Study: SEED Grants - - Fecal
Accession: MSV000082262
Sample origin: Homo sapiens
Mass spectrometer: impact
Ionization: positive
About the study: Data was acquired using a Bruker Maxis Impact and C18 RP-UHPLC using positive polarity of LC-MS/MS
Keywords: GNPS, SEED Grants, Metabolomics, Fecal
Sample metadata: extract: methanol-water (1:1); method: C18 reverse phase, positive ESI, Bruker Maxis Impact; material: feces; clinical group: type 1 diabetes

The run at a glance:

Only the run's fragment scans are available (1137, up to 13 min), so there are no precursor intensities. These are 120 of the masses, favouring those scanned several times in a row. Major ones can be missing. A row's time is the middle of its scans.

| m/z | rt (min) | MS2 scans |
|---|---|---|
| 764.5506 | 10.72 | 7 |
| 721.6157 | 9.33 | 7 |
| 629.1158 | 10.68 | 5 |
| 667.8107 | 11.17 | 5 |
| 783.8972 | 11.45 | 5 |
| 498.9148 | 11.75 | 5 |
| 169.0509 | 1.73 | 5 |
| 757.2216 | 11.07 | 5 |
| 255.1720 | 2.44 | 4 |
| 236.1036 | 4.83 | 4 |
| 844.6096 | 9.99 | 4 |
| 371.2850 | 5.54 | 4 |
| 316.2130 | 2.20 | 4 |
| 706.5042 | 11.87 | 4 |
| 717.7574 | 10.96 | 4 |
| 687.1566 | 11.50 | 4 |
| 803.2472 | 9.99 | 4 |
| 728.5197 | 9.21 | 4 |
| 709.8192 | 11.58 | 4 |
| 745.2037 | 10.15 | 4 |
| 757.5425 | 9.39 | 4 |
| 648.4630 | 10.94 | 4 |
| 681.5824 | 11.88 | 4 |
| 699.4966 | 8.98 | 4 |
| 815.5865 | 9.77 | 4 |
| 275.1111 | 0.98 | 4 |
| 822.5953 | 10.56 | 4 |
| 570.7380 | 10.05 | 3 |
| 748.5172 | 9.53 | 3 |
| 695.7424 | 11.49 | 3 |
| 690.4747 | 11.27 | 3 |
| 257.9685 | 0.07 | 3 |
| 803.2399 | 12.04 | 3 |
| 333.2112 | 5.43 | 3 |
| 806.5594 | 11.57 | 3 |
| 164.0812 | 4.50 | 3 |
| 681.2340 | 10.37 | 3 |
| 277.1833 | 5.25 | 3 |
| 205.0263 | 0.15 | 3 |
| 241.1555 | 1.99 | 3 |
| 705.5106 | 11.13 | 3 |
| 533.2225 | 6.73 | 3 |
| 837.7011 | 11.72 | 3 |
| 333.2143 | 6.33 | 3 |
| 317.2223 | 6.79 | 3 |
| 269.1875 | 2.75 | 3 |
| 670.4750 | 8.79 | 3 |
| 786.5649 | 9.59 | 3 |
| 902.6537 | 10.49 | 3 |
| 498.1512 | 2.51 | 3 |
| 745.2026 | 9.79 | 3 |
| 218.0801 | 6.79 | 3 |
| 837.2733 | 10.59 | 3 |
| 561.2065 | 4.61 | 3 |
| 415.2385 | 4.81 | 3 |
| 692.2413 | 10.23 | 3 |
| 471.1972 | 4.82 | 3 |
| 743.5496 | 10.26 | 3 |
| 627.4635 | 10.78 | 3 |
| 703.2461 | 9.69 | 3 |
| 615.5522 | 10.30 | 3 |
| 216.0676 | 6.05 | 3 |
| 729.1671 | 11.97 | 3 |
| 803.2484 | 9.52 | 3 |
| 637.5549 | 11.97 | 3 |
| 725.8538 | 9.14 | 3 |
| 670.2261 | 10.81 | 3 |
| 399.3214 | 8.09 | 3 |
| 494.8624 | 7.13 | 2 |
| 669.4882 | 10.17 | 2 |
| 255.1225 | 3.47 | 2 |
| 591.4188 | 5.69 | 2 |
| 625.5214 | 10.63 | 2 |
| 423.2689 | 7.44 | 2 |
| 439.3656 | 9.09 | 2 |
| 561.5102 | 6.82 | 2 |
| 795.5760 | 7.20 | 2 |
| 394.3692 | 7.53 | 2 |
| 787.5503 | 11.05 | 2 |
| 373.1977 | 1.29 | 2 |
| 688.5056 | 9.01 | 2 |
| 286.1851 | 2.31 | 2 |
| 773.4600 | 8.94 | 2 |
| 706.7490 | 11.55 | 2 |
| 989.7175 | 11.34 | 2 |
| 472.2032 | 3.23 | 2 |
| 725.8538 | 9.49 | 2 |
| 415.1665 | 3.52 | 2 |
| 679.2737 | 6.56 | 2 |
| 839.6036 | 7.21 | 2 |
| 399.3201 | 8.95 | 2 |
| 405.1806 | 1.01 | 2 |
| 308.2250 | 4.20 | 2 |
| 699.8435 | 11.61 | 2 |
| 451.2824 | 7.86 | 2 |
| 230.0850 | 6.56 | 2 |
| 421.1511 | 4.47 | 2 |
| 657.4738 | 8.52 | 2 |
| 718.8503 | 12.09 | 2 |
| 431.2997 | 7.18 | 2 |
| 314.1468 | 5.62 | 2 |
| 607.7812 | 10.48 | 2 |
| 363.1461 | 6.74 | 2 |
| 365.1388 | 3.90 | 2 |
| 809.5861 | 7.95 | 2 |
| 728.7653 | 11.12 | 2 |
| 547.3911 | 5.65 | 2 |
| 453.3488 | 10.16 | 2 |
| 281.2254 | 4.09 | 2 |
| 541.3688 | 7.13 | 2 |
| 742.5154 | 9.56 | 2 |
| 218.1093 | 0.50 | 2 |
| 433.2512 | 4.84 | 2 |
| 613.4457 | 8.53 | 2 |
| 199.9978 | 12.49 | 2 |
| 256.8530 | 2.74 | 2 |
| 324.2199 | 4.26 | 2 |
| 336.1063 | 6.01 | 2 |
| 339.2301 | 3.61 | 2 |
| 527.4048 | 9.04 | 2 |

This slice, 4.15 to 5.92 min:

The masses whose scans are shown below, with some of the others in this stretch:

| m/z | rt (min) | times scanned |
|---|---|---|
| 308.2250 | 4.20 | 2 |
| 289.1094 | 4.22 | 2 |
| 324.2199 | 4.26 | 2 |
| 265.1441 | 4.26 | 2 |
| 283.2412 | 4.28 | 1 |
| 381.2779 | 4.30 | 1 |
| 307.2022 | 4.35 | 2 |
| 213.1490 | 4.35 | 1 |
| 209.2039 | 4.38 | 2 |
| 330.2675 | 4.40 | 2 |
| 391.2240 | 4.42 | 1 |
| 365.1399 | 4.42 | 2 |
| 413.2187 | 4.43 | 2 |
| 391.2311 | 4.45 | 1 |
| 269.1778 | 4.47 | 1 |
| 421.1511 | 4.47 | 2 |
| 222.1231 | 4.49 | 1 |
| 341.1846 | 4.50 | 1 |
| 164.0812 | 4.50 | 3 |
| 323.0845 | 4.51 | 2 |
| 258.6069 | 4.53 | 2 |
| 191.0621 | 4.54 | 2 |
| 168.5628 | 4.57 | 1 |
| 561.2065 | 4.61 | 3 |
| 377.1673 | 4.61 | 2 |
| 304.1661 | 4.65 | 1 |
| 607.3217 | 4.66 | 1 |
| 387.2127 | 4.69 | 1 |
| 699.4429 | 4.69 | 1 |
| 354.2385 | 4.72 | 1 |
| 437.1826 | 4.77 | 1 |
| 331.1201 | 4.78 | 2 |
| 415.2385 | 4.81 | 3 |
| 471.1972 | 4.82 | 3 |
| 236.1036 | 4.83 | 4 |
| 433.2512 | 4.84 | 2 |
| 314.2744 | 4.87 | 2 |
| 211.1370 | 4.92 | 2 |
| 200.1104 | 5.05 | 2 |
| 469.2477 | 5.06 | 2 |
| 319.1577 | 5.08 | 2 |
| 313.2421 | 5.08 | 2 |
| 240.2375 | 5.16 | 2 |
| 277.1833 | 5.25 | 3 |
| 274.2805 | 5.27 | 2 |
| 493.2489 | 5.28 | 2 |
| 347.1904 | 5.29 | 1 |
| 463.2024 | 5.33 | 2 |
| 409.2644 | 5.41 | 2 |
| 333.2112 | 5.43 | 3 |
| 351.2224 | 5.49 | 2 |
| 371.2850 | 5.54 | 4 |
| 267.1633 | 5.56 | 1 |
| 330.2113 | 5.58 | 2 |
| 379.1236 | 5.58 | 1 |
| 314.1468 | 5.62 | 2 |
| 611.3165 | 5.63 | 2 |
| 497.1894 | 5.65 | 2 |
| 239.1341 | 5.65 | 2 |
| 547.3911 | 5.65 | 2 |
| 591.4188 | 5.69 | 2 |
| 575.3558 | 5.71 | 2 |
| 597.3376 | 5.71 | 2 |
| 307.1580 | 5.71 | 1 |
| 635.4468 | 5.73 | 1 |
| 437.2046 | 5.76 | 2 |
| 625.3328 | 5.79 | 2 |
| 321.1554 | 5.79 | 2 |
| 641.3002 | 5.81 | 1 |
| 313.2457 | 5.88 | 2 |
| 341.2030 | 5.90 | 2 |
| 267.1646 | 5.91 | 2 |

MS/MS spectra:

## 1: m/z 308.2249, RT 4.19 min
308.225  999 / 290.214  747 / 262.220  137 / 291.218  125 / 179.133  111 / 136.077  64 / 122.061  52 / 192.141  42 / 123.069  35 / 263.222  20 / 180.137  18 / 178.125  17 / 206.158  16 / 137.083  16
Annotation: Likely formula C18H29NO3 ([M+H]+, ion C18H30NO3+). Likely class: Pyridines and derivatives.
Annotated peaks: 122.061 C7H8NO+; 136.077 C8H10NO+; 192.141 C12H18NO+; 262.220 C17H28NO+; 290.214 C18H28NO2+; 308.225 precursor

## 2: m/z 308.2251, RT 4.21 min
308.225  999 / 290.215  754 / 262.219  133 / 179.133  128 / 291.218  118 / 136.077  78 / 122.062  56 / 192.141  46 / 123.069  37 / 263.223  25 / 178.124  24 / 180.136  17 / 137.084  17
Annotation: Likely formula C18H29NO3 ([M+H]+, ion C18H30NO3+). Likely class: Pyridines and derivatives.
Annotated peaks: 122.062 C7H8NO+; 136.077 C8H10NO+; 192.141 C12H18NO+; 262.219 C17H28NO+; 290.215 C18H28NO2+; 308.225 precursor

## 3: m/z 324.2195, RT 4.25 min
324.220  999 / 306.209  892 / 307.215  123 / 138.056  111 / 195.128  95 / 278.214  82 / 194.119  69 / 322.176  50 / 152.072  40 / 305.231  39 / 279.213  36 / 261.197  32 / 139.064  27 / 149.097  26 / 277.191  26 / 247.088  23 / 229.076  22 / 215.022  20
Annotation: Likely formula C18H29NO4 ([M+H]+, ion C18H30NO4+). A better scan would help confirm this.
Annotated peaks: 138.056 C7H8NO2+; 152.072 C8H10NO2+; 194.119 C11H16NO2+; 278.214 C17H28NO2+; 306.209 C18H28NO3+; 324.220 precursor

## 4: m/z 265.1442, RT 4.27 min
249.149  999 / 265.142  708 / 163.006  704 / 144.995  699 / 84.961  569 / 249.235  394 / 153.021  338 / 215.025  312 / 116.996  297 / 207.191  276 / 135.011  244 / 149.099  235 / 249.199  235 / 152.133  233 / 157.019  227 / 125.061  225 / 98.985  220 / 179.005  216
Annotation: Tentative composition C15H21O4+. A better scan would help confirm this. Some main peaks are unassigned, so the spectrum may be mixed.

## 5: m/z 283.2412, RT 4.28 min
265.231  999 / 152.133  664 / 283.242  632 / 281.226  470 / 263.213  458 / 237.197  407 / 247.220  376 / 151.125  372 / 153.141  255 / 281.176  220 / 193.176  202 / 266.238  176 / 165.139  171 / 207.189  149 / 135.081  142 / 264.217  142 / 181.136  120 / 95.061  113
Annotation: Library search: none. Formula: undetermined. Precursor loses H2O to 265.231, 2 H2O to 247.220, C2H6O to 237.197. Fragments with one fitting formula: 153.141 C9H17N2+, 151.125 C9H15N2+, 95.061 C5H7N2+.

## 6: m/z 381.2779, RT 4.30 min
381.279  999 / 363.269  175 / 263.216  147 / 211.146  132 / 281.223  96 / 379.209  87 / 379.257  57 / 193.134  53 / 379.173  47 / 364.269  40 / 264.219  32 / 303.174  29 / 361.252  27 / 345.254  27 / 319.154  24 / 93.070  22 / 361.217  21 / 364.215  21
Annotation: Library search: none. Ranked ion formulas (unconfirmed): C19H42O5P+, score 0.15. Precursor loses H2O to 363.269, 2 H2O to 345.254.

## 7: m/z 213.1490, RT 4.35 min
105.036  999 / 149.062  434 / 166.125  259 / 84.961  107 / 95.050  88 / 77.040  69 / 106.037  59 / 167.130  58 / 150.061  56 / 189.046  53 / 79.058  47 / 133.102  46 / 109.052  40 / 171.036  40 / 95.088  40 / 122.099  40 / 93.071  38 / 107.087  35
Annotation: Tentative composition C12H21O3+. This spectrum alone may not be enough to confirm it. Some main peaks are unassigned, so the spectrum may be mixed.

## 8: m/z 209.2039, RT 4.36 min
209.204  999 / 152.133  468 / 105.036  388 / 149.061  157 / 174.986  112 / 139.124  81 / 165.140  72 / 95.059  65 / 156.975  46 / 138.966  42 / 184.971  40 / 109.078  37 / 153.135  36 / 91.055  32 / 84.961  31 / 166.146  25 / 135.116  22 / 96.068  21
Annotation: Likely formula C13H24N2 ([M+H]+, ion C13H25N2+). Likely class: Azoles.
Possible structures for C13H24N2 [M+H]+ (probability): 2,5-dipentyl-1H-imidazole, CCCCCc1cnc(CCCCC)[nH]1: 0.24; 3,5-dipentyl-1H-pyrazole, CCCCCc1cc(CCCCC)[nH]n1: 0.09; 4,5-dipentyl-1H-imidazole, CCCCCc1nc[nH]c1CCCCC: 0.08; not listed: 0.59
Annotated peaks: 91.055 C7H7+; 95.059 C5H7N2+; 109.078 C6H9N2+; 135.116 C10H15+; 139.124 C8H15N2+; 165.140 C10H17N2+

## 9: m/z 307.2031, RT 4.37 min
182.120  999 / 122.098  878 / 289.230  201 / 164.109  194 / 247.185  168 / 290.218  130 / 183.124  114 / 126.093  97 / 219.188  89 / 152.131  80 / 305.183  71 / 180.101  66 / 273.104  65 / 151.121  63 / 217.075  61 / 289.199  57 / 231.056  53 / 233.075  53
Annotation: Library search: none. Formula: undetermined. Fragments with one fitting formula: 122.098 C8H12N+.

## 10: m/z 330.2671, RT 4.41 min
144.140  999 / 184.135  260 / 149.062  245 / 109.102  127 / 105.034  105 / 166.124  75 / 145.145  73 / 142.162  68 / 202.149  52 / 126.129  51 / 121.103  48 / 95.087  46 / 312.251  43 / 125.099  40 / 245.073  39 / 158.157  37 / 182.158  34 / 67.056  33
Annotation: Tentative composition C18H36NO4+. A better scan would help confirm this.
Annotated peaks: 95.087 C7H11+; 105.034 C7H5O+; 109.102 C8H13+; 121.103 C9H13+; 126.129 C8H16N+; 144.140 C8H18NO+; 166.124 C10H16NO+; 184.135 C10H18NO2+; 312.251 C18H34NO3+

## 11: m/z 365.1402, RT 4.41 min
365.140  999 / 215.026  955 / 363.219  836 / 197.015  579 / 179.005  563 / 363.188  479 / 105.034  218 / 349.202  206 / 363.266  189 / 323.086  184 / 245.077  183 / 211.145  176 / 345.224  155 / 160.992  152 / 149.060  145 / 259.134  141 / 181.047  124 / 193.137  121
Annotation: Tentative composition C20H22NaO5+. Another ion of the same compound would help confirm this. Some main peaks are unassigned, so the spectrum may be mixed.

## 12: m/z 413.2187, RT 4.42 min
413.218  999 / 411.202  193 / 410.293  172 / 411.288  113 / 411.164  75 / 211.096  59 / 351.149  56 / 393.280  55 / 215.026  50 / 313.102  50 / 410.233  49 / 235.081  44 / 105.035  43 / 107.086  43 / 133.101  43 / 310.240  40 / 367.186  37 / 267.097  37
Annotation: Tentative composition C19H34NaO8+. Another ion of the same compound would help confirm this.

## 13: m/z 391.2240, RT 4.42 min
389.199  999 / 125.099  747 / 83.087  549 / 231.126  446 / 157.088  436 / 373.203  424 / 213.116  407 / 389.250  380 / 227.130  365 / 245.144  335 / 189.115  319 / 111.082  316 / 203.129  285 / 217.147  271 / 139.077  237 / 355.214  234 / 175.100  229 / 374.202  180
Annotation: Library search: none. Formula: undetermined. Fragments with one fitting formula: 83.087 C6H11+.

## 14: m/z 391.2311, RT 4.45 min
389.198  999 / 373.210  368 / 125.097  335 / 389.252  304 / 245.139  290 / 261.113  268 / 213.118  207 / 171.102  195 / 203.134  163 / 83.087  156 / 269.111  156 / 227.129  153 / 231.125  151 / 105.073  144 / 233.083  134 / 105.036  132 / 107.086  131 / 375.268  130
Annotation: Tentative composition C19H35O8+. A better scan would help confirm this.

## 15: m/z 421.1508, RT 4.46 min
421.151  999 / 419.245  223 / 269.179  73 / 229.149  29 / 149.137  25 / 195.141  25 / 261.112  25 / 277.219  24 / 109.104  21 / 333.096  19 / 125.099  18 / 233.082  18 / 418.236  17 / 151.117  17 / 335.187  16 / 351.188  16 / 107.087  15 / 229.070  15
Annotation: Tentative composition C19H26NaO9+. Another ion of the same compound would help confirm this.

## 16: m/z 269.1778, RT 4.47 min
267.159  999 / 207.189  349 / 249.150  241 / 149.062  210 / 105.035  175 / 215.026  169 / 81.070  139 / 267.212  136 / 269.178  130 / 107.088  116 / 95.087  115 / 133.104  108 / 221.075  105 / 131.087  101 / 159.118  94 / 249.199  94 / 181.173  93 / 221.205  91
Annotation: Tentative composition C15H25O4+. A better scan would help confirm this.

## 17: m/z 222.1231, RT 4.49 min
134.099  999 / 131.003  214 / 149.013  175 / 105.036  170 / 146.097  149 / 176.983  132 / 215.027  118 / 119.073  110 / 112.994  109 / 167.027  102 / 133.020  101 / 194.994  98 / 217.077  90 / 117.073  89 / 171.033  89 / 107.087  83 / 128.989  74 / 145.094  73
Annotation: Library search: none. Formula: undetermined. Fragments with one fitting formula: 107.087 C8H11+.

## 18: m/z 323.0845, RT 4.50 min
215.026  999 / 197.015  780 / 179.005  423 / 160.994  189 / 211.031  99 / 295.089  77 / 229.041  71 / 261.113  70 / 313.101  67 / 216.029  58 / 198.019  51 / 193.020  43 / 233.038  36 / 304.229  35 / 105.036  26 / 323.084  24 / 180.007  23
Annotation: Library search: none. Ranked ion formulas (unconfirmed): C9H15N4O9+, score 0.27; C12H16N2NaO7+, score 0.09.

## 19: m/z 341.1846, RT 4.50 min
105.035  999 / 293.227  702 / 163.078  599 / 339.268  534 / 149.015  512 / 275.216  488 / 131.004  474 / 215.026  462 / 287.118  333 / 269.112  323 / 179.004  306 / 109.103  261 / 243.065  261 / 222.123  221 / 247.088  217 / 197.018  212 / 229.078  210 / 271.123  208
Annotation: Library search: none. Formula: undetermined.

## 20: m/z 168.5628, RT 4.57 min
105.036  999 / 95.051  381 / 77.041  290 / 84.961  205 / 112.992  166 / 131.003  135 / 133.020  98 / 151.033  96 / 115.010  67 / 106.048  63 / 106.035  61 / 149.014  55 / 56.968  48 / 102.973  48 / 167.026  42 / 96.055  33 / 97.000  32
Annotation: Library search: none. Formula: undetermined.

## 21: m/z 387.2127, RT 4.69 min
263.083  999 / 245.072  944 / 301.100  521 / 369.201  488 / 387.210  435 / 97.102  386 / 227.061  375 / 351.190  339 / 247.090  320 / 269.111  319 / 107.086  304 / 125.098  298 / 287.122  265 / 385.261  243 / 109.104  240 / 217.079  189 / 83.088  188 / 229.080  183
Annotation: Formula only (level 4): ion C22H28FN2O3+; adduct uncertain.
Annotated peaks: 83.088 C6H11+; 97.102 C7H13+; 125.098 C8H13O+; 217.079 C12H10FN2O+; 227.061 C13H8FN2O+; 229.080 C13H10FN2O+; 245.072 C13H10FN2O2+; 247.090 C13H12FN2O2+; 263.083 C13H12FN2O3+; 269.111 C16H14FN2O+; 301.100 C16H14FN2O3+; 351.190 C22H24FN2O+; 369.201 C22H26FN2O2+; 387.210 precursor

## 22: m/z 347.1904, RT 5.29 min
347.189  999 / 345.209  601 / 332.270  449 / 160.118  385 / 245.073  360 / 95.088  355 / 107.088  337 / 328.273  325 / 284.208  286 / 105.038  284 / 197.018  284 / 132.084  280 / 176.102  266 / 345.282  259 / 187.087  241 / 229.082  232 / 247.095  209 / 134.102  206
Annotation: Tentative composition C20H27O5+. A better scan would help confirm this.

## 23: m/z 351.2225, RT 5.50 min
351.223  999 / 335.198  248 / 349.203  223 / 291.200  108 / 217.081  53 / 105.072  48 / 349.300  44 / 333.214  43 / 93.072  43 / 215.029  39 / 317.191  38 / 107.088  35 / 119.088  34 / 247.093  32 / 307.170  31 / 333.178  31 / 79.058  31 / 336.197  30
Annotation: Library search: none. Formula: undetermined. Precursor loses H2O to 333.214, C2H4O2 to 291.200. Fragments with one fitting formula: 93.072 C7H9+.

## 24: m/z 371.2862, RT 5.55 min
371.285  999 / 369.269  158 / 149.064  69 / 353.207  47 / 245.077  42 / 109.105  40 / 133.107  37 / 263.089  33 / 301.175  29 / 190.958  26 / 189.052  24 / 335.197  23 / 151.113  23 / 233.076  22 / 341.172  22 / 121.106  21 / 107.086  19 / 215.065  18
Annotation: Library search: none. Formula: undetermined.

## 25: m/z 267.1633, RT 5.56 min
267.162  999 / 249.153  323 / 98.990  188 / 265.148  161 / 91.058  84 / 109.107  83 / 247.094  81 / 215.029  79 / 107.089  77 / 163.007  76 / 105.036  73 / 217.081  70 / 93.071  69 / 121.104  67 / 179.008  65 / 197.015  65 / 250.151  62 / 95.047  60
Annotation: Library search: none. Ranked ion formulas (unconfirmed): C12H27O4S+, score 0.20. Precursor loses H2O to 249.153, C6H10O4 to 121.104. Fragments with one fitting formula: 93.071 C7H9+.

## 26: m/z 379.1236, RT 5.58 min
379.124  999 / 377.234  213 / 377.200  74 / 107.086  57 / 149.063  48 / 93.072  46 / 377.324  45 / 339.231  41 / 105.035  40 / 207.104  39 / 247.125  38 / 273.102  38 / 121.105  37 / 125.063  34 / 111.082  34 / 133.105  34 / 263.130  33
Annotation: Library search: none. Formula: undetermined. Fragments with one fitting formula: 107.086 C8H11+, 93.072 C7H9+.

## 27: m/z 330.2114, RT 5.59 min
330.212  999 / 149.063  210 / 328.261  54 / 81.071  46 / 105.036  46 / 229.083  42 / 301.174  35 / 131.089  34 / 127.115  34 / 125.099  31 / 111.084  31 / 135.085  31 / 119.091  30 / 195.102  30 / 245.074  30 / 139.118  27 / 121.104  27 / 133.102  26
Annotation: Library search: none. Ranked ion formulas (unconfirmed): C17H32NO3S+, score 0.31. Fragments with one fitting formula: 81.071 C6H9+.

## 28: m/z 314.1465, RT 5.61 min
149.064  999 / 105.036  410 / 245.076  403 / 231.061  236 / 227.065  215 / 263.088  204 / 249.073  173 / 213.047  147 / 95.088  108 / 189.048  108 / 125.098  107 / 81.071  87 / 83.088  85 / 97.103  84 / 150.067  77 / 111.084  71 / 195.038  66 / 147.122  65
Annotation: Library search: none. Formula: undetermined. Fragments with one fitting formula: 97.103 C7H13+, 81.071 C6H9+.

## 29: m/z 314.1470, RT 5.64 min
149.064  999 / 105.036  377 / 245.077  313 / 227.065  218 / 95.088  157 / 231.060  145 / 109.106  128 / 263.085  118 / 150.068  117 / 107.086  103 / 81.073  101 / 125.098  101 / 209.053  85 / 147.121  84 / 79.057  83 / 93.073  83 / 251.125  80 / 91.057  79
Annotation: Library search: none. Formula: undetermined. Fragments with one fitting formula: 125.098 C8H13O+, 107.086 C8H11+.

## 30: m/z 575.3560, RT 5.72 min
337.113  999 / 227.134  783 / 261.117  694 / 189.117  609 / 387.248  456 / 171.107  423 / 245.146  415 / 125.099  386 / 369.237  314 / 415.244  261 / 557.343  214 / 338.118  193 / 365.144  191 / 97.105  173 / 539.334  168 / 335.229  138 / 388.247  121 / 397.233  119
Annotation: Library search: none. Formula: undetermined. Precursor loses H2O to 557.343, 2 H2O to 539.334.

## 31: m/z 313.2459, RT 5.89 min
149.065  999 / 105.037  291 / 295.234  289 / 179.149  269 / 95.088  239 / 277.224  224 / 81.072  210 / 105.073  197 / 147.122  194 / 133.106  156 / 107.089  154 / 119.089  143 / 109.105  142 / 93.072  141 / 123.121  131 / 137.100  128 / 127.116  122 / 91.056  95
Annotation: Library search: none. Formula: undetermined. Precursor loses H2O to 295.234, 2 H2O to 277.224. Fragments with one fitting formula: 95.088 C7H11+.

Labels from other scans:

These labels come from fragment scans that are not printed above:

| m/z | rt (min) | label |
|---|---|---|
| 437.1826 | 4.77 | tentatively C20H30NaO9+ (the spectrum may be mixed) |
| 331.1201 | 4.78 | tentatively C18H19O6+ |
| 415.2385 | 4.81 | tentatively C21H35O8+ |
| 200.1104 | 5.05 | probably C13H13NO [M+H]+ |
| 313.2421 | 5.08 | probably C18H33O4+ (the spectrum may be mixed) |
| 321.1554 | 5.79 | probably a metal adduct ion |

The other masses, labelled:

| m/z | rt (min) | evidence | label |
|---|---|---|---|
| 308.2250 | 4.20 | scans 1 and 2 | probably C18H29NO3 [M+H]+ |
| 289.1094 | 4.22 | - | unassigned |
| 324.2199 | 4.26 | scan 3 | probably C18H29NO4 [M+H]+ |
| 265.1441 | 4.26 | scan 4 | tentatively C15H21O4+ (the spectrum may be mixed) |
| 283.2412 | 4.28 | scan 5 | unassigned |
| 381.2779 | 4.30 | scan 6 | unassigned |
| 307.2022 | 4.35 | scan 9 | unassigned |
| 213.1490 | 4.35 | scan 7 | tentatively C12H21O3+ (the spectrum may be mixed) |
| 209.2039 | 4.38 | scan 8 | probably C13H24N2 [M+H]+ |
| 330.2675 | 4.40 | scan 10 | tentatively C18H36NO4+ |
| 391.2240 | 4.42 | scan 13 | unassigned |
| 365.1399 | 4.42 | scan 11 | tentatively C20H22NaO5+ (the spectrum may be mixed) |
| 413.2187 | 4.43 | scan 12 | tentatively C19H34NaO8+ |
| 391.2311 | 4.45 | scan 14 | tentatively C19H35O8+ |
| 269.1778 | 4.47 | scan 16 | tentatively C15H25O4+ |
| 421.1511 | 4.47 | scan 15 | tentatively C19H26NaO9+ |
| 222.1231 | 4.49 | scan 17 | unassigned |
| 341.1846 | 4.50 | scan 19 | unassigned |
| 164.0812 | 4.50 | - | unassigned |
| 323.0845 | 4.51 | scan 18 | unassigned |
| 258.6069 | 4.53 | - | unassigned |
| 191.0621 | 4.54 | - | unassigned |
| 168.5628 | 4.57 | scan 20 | unassigned |
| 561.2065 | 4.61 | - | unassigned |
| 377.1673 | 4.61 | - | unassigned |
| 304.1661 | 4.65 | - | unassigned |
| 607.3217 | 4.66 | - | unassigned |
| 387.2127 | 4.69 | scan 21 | C22H28FN2O3+ |
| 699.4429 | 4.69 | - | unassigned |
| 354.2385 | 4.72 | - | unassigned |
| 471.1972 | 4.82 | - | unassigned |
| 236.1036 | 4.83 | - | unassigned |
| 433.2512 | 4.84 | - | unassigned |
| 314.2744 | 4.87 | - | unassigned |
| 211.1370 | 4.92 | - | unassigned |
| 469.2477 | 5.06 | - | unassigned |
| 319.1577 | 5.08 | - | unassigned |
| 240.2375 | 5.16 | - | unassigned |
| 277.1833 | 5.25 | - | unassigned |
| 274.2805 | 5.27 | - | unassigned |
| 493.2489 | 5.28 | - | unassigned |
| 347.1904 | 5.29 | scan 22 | tentatively C20H27O5+ |
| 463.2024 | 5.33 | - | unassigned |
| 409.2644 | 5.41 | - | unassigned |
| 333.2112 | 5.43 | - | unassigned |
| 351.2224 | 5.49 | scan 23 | unassigned |
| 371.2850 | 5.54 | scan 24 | unassigned |
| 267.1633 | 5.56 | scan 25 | unassigned |
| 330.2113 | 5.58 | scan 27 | unassigned |
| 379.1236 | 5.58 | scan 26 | unassigned |
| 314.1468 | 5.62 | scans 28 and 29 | unassigned |
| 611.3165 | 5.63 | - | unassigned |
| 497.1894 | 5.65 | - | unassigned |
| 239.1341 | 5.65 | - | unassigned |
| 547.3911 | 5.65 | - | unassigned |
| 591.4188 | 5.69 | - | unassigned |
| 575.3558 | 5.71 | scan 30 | unassigned |
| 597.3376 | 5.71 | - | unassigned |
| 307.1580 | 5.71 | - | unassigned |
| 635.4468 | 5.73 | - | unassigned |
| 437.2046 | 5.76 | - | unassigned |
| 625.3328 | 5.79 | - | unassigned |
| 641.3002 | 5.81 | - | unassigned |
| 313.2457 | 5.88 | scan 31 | unassigned |
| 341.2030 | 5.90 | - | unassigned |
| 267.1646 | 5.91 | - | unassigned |